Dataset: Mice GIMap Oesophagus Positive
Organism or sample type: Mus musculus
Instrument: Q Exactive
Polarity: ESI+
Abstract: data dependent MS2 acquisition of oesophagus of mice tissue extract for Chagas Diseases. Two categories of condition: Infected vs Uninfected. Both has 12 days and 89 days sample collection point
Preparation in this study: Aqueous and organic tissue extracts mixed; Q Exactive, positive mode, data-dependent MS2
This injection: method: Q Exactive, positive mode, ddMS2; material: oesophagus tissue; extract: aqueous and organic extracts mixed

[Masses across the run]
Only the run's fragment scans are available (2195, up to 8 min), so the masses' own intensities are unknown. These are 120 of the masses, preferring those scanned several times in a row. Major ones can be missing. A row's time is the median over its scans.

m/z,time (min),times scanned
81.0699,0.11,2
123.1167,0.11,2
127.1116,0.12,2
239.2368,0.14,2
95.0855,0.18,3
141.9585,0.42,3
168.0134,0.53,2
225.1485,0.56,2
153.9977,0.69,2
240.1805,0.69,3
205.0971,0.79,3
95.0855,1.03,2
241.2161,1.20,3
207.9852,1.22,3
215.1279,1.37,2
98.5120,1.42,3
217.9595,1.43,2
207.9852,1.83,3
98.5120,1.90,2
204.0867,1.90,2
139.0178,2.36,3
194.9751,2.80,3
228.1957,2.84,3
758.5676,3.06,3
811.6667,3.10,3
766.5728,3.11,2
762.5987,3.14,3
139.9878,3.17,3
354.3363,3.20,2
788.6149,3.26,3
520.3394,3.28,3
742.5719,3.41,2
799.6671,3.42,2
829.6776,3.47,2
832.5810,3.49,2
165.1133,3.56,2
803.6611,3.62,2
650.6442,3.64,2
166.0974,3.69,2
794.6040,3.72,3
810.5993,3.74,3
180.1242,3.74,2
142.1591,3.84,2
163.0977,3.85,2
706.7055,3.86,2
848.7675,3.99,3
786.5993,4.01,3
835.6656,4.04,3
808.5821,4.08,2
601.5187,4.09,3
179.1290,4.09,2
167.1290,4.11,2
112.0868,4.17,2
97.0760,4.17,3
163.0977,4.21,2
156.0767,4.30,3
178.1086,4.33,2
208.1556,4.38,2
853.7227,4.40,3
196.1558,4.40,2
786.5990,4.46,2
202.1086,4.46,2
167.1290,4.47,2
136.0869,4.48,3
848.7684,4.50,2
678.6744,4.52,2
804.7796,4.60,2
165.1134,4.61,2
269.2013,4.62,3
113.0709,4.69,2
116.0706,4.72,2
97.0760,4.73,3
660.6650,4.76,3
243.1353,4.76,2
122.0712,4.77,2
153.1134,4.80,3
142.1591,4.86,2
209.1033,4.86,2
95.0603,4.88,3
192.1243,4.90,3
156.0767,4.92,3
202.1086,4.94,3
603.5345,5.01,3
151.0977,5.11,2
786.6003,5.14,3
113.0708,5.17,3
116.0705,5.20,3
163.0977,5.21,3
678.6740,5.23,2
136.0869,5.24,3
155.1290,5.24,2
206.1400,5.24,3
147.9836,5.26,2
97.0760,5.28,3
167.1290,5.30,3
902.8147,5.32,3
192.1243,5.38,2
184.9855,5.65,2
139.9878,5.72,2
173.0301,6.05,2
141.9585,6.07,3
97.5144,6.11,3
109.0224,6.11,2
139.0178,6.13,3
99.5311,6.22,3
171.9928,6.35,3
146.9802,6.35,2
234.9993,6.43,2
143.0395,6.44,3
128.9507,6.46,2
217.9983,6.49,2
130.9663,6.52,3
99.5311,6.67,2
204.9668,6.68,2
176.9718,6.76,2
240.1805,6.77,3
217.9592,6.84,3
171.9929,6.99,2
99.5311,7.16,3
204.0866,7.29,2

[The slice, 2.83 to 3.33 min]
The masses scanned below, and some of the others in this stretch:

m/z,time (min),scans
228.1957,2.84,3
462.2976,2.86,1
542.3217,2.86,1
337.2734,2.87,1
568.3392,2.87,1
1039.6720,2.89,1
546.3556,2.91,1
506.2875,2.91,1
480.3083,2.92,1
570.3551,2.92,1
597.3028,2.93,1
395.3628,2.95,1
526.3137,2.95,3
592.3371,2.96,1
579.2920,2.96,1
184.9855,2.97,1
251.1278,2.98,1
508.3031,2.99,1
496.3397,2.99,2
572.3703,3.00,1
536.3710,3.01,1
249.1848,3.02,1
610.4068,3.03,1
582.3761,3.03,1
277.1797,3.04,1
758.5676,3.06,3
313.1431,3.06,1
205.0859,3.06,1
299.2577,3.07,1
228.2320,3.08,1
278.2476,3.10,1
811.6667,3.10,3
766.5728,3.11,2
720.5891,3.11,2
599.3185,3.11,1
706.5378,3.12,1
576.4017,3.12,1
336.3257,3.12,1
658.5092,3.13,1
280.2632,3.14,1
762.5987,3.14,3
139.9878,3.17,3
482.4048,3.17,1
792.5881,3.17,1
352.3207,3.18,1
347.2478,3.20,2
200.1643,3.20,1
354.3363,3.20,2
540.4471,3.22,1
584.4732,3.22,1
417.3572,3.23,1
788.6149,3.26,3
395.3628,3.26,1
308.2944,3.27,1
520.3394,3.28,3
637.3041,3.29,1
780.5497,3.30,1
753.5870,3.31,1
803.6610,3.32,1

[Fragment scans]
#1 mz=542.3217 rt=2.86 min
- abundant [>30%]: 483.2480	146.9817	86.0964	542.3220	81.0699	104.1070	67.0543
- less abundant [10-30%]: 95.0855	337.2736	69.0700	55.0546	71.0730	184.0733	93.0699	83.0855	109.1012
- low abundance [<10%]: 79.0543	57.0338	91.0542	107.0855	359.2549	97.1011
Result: Probably LPC 18:2, C26H50NO7P, as [M+Na]+. Confidence 0.85.

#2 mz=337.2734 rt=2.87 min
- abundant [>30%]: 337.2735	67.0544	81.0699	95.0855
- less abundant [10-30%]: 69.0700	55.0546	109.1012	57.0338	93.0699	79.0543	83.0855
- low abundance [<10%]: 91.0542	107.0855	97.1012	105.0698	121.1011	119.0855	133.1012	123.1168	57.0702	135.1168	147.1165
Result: The ion is C21H37O3+. May be an in-source fragment. Confidence 1.00.

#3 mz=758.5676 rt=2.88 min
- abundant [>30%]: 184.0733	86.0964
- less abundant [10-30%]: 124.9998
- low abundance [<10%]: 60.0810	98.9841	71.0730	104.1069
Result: Lipid: PC 34:2 (C42H80NO8P, [M+H]+).

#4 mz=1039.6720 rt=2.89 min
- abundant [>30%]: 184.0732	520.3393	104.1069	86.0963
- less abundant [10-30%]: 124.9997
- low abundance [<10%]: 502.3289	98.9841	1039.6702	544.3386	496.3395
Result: Comes out with scan 1, and the two masses fit one molecule, C26H50NO7P, as [M+Na]+ there and [2M+H]+ here. That would make the ion C52H101N2O14P2+.

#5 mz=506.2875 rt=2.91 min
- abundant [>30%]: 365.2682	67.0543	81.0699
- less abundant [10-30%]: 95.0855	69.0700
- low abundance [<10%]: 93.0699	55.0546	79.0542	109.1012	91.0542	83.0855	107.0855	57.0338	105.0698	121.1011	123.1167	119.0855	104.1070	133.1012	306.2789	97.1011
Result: Ion formula probably C24H45NO8P+. Confidence 0.90.

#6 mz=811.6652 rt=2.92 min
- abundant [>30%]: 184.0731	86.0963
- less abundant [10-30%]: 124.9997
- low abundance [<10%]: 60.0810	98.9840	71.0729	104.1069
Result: [M+H]+ of SM 42:3;O2, C47H91N2O6P (rule-based lipid annotation). Sum composition; the individual chains are not resolved.

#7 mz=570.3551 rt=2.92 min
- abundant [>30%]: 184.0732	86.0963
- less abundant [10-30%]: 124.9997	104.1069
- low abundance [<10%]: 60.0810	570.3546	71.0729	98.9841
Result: lysophosphatidylcholine; LPC 22:5; C30H52NO7P; [M+H]+. The chain is known only by its carbons and double bonds.

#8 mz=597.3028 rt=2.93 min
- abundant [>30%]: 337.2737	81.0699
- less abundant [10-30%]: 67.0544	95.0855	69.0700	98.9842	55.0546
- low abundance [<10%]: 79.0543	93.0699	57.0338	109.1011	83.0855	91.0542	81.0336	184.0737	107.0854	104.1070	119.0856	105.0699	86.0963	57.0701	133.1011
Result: A weak lead: LPI 18:2, C27H49O12P, [M+H]+. Confidence 0.59.

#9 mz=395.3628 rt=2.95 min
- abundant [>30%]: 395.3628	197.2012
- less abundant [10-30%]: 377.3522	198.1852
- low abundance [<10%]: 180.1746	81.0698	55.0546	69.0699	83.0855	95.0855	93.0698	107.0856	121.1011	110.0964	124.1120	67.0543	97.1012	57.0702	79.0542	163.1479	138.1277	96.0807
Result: Ion formula probably C24H47N2O2+. Confidence 0.78.

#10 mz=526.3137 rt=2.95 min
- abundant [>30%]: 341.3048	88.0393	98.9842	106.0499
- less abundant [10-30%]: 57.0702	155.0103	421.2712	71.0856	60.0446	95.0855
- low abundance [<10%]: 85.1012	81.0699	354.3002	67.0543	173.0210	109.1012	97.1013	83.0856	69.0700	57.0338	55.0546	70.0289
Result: Lipid LPS 18:0 (C24H48NO9P, [M+H]+); chains and positions are not fixed. Confidence 0.95.

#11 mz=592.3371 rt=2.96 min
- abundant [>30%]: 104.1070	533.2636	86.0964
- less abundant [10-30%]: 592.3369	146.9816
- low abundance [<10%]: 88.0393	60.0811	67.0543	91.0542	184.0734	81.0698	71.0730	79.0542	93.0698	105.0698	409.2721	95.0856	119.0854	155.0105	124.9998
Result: Appears at about the same time as scan 7, and the two masses fit one molecule, C30H52NO7P, as [M+H]+ there and [M+Na]+ here. Probably LPC 22:5, C30H52NO7P, as [M+Na]+. Confidence 0.87.

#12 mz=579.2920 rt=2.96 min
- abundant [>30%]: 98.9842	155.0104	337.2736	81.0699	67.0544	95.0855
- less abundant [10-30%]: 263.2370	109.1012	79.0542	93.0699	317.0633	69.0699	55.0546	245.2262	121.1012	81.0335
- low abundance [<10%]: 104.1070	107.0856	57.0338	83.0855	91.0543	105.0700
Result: Comes out with scan 8, and together they fit one molecule, C27H49O12P, as [M+H]+ there and [M+H-H2O]+ here. That would make the ion C27H48O11P+.

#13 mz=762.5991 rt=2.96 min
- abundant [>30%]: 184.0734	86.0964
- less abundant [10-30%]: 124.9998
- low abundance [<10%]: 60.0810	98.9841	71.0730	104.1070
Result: [M+H]+ of PC 34:0, C42H84NO8P (rule-based lipid annotation).

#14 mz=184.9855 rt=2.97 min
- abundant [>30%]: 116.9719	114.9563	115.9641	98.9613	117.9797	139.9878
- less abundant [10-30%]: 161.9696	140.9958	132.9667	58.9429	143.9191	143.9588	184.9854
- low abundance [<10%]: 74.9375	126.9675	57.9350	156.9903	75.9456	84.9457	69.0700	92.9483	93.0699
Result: Reads as inorganic or metal-containing ion. Confidence 0.80.

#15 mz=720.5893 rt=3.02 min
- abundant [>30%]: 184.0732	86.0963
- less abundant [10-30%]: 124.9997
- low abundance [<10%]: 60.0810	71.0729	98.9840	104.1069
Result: [M+H]+ of PC O-32:0, C40H82NO7P (rule-based lipid annotation).

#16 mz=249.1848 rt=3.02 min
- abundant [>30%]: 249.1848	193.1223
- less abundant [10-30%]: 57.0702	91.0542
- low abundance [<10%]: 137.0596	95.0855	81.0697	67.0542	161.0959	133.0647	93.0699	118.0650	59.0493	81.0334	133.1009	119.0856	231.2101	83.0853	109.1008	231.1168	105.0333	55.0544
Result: The ion is C16H25O2+. Confidence 1.00.

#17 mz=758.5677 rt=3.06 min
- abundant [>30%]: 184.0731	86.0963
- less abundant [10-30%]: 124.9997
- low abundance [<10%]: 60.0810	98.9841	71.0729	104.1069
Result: PC 34:2, C42H80NO8P, [M+H]+; phosphatidylcholine by its class-specific fragments.

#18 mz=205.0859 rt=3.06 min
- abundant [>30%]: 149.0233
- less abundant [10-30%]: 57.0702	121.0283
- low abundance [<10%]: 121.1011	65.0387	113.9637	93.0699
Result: Tentatively Monobutyl phthalate, CCCCOC(=O)c1ccccc1C(=O)O (C12H14O4, [M+H-H2O]+). Confidence 0.55.
Ranked candidates for C12H14O4 [M+H-H2O]+: Monobutyl phthalate, CCCCOC(=O)c1ccccc1C(=O)O (55%) | not listed (45%)

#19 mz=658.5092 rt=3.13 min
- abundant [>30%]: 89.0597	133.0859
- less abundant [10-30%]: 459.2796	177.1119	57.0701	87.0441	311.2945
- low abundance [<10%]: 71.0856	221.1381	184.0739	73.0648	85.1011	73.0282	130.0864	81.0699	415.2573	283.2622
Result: Ion C33H72NO11+, likely [M+NH4]+ of C33H68O11; structure open. Confidence 0.76. Likely class: Organooxygen compounds.
Ranked candidates for C33H68O11 [M+NH4]+: C13-Alcohol-10-ethoxylate, CCCCCCCCCCCCCOCCOCCOCCOCCOCCOCCOCCOCCOCCOCCO (23%) | CCCCCCCCCCCC(C)OCCOCCOCCOCCOCCOCCOCCOCCOCCOCCO (20%) | CC(C)CCCCCCCCCCOCCOCCOCCOCCOCCOCCOCCOCCOCCOCCO (5%) | not listed (52%)

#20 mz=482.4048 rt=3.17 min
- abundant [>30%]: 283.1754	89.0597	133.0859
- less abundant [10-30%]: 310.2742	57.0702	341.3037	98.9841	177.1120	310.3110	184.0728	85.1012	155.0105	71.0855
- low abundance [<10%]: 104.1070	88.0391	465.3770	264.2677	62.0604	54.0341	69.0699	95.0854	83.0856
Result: Ion C25H56NO7+, likely [M+NH4]+ of C25H52O7; structure open. Confidence 0.85.
Ranked candidates for C25H52O7 [M+NH4]+: CCCCCCCCCCCCCOCCOCCOCCOCCOCCOCCO (28%) | CCCCCCCCCCCC(C)OCCOCCOCCOCCOCCOCCO (in silico) (6%) | not listed (66%)

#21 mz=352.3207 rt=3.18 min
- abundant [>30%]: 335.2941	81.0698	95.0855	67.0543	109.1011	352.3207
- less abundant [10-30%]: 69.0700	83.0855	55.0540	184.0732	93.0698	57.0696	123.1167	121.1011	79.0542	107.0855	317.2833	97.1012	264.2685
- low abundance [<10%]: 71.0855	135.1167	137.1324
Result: A weak lead: FA 22:3, C22H38O2, [M+NH4]+. Confidence 0.50.

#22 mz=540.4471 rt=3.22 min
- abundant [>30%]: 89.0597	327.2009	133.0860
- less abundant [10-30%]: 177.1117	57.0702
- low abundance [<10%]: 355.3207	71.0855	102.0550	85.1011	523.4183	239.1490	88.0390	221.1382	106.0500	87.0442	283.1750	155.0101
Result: Tentatively CCCCCCCCCCCCCCOCCOCCOCCOCCOCCOCCOCCO or a related isomer (C28H58O8, [M+NH4]+). Confidence 0.59. Likely class: Organooxygen compounds.

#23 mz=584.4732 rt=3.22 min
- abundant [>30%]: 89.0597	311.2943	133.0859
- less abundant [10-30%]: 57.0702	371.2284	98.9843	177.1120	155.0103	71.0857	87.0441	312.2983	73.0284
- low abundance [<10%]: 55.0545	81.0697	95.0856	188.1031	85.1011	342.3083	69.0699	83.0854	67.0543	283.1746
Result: Ion C30H66NO9+, likely [M+NH4]+ of C30H62O9; structure open. Confidence 0.96.
Ranked candidates for C30H62O9 [M+NH4]+: CCCCCCCCCCCCCCOCCOCCOCCOCCOCCOCCOCCOCCO (45%) | not listed (55%)

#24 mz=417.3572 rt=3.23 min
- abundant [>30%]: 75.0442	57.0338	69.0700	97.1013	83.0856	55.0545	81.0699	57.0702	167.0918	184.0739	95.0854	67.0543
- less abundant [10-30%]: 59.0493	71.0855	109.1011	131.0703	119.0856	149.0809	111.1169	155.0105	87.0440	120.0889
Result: C24H49O5+ fits the precursor's mass; [M+H]+ of C24H48O5. Structure not assigned.

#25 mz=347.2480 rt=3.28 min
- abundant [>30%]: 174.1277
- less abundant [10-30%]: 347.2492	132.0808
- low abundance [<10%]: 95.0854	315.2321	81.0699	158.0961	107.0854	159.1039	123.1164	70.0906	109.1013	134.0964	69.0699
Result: The ion is C24H31N2+. Confidence 0.95. Likely class: Quinolines and derivatives. This ion alone may not settle the call.

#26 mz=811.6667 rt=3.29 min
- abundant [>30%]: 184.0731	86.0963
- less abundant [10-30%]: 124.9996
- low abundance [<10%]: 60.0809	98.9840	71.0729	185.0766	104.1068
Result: Level 3: SM 42:3;O2 | C47H91N2O6P | [M+H]+.

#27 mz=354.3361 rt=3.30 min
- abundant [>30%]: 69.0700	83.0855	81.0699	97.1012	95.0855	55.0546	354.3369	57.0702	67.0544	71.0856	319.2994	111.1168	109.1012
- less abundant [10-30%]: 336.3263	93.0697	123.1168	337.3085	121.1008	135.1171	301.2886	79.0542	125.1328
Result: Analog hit: FA 22:1 amide | [M+H]+ | delta +15.9949 | +O. (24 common, 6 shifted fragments) Ion C22H44NO2+, neutral C22H43NO2. Probably an extra oxygen (hydroxylated or oxidized form); the site is not known. The link is tentative.

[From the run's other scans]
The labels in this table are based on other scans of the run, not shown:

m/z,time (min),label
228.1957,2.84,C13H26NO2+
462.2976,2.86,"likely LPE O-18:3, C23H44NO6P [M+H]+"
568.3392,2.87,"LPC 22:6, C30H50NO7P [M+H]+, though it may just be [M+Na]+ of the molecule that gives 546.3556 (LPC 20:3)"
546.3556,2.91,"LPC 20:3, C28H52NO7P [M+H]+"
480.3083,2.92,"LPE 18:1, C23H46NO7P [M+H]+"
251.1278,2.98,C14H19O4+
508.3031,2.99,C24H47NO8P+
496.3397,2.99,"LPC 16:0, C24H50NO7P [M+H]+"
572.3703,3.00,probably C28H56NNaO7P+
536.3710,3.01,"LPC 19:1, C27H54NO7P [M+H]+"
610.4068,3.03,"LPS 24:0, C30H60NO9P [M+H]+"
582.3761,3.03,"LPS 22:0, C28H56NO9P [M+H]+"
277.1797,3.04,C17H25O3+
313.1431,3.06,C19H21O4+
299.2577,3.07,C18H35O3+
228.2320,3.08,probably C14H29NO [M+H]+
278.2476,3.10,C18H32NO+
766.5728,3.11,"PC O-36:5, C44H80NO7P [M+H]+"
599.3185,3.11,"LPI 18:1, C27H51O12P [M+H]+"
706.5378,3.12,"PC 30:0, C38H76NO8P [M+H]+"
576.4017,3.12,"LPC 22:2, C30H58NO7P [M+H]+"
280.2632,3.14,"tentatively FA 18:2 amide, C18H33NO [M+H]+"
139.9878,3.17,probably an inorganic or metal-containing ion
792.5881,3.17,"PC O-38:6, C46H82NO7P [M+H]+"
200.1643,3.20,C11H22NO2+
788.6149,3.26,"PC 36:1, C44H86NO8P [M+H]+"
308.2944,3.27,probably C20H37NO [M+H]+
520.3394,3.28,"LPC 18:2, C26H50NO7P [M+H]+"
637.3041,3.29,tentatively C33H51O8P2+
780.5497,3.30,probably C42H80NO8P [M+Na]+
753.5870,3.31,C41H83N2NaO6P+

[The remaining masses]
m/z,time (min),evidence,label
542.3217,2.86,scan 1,"likely LPC 18:2, C26H50NO7P [M+Na]+"
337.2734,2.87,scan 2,C21H37O3+
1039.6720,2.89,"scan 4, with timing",probably [2M+H]+ of the molecule that gives 542.3217 (likely LPC 18:2)
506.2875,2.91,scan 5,tentatively C24H45NO8P+
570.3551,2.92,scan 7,"LPC 22:5, C30H52NO7P [M+H]+"
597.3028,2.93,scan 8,"tentatively LPI 18:2, C27H49O12P [M+H]+"
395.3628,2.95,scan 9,tentatively C24H47N2O2+
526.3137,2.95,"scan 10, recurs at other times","LPS 18:0, C24H48NO9P [M+H]+ (perhaps background, or a peak's tail)"
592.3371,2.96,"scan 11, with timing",probably [M+Na]+ of the molecule that gives 570.3551 (LPC 22:5)
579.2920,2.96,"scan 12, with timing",probably [M+H-H2O]+ of the molecule that gives 597.3028 (tentatively LPI 18:2)
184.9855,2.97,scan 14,probably an inorganic or metal-containing ion
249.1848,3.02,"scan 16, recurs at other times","C16H25O2+ (perhaps background, or a peak's tail)"
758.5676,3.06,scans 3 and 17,"PC 34:2, C42H80NO8P [M+H]+"
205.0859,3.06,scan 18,"tentatively Monobutyl phthalate, C12H14O4 [M+H-H2O]+, usually a lab contaminant"
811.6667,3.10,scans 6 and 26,"SM 42:3;O2, C47H91N2O6P [M+H]+"
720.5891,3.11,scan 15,"PC O-32:0, C40H82NO7P [M+H]+"
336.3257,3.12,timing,probably [M+H-H2O]+ of the molecule that gives 354.3363 (C22H43NO2)
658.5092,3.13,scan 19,probably C33H68O11 [M+NH4]+
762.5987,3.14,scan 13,"PC 34:0, C42H84NO8P [M+H]+"
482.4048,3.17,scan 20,probably C25H52O7 [M+NH4]+
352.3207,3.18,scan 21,"tentatively FA 22:3, C22H38O2 [M+NH4]+"
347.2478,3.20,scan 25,probably C24H31N2+
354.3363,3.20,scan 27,probably C22H43NO2 [M+H]+
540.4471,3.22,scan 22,"tentatively CCCCCCCCCCCCCCOCCOCCOCCOCCOCCOCCOCCO or an isomer, C28H58O8 [M+NH4]+, usually a lab contaminant"
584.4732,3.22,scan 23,probably C30H62O9 [M+NH4]+
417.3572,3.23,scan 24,probably C24H48O5 [M+H]+
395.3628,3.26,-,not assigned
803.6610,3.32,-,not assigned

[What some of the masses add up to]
- At 2.86 min, 2 masses probably come from one molecule, likely LPC 18:2 (C26H50NO7P): 542.3217 [M+Na]+ and 1039.6720 [2M+H]+.
- At 2.92 min, 2 masses probably come from one molecule, LPC 22:5 (C30H52NO7P): 570.3551 [M+H]+ and 592.3371 [M+Na]+.
- At 2.93 min, 2 masses probably come from one molecule, tentatively LPI 18:2 (C27H49O12P): 597.3028 [M+H]+ and 579.2920 [M+H-H2O]+.
- At 3.20 min, 2 masses probably come from one molecule, C22H43NO2: 354.3363 [M+H]+ and 336.3257 [M+H-H2O]+.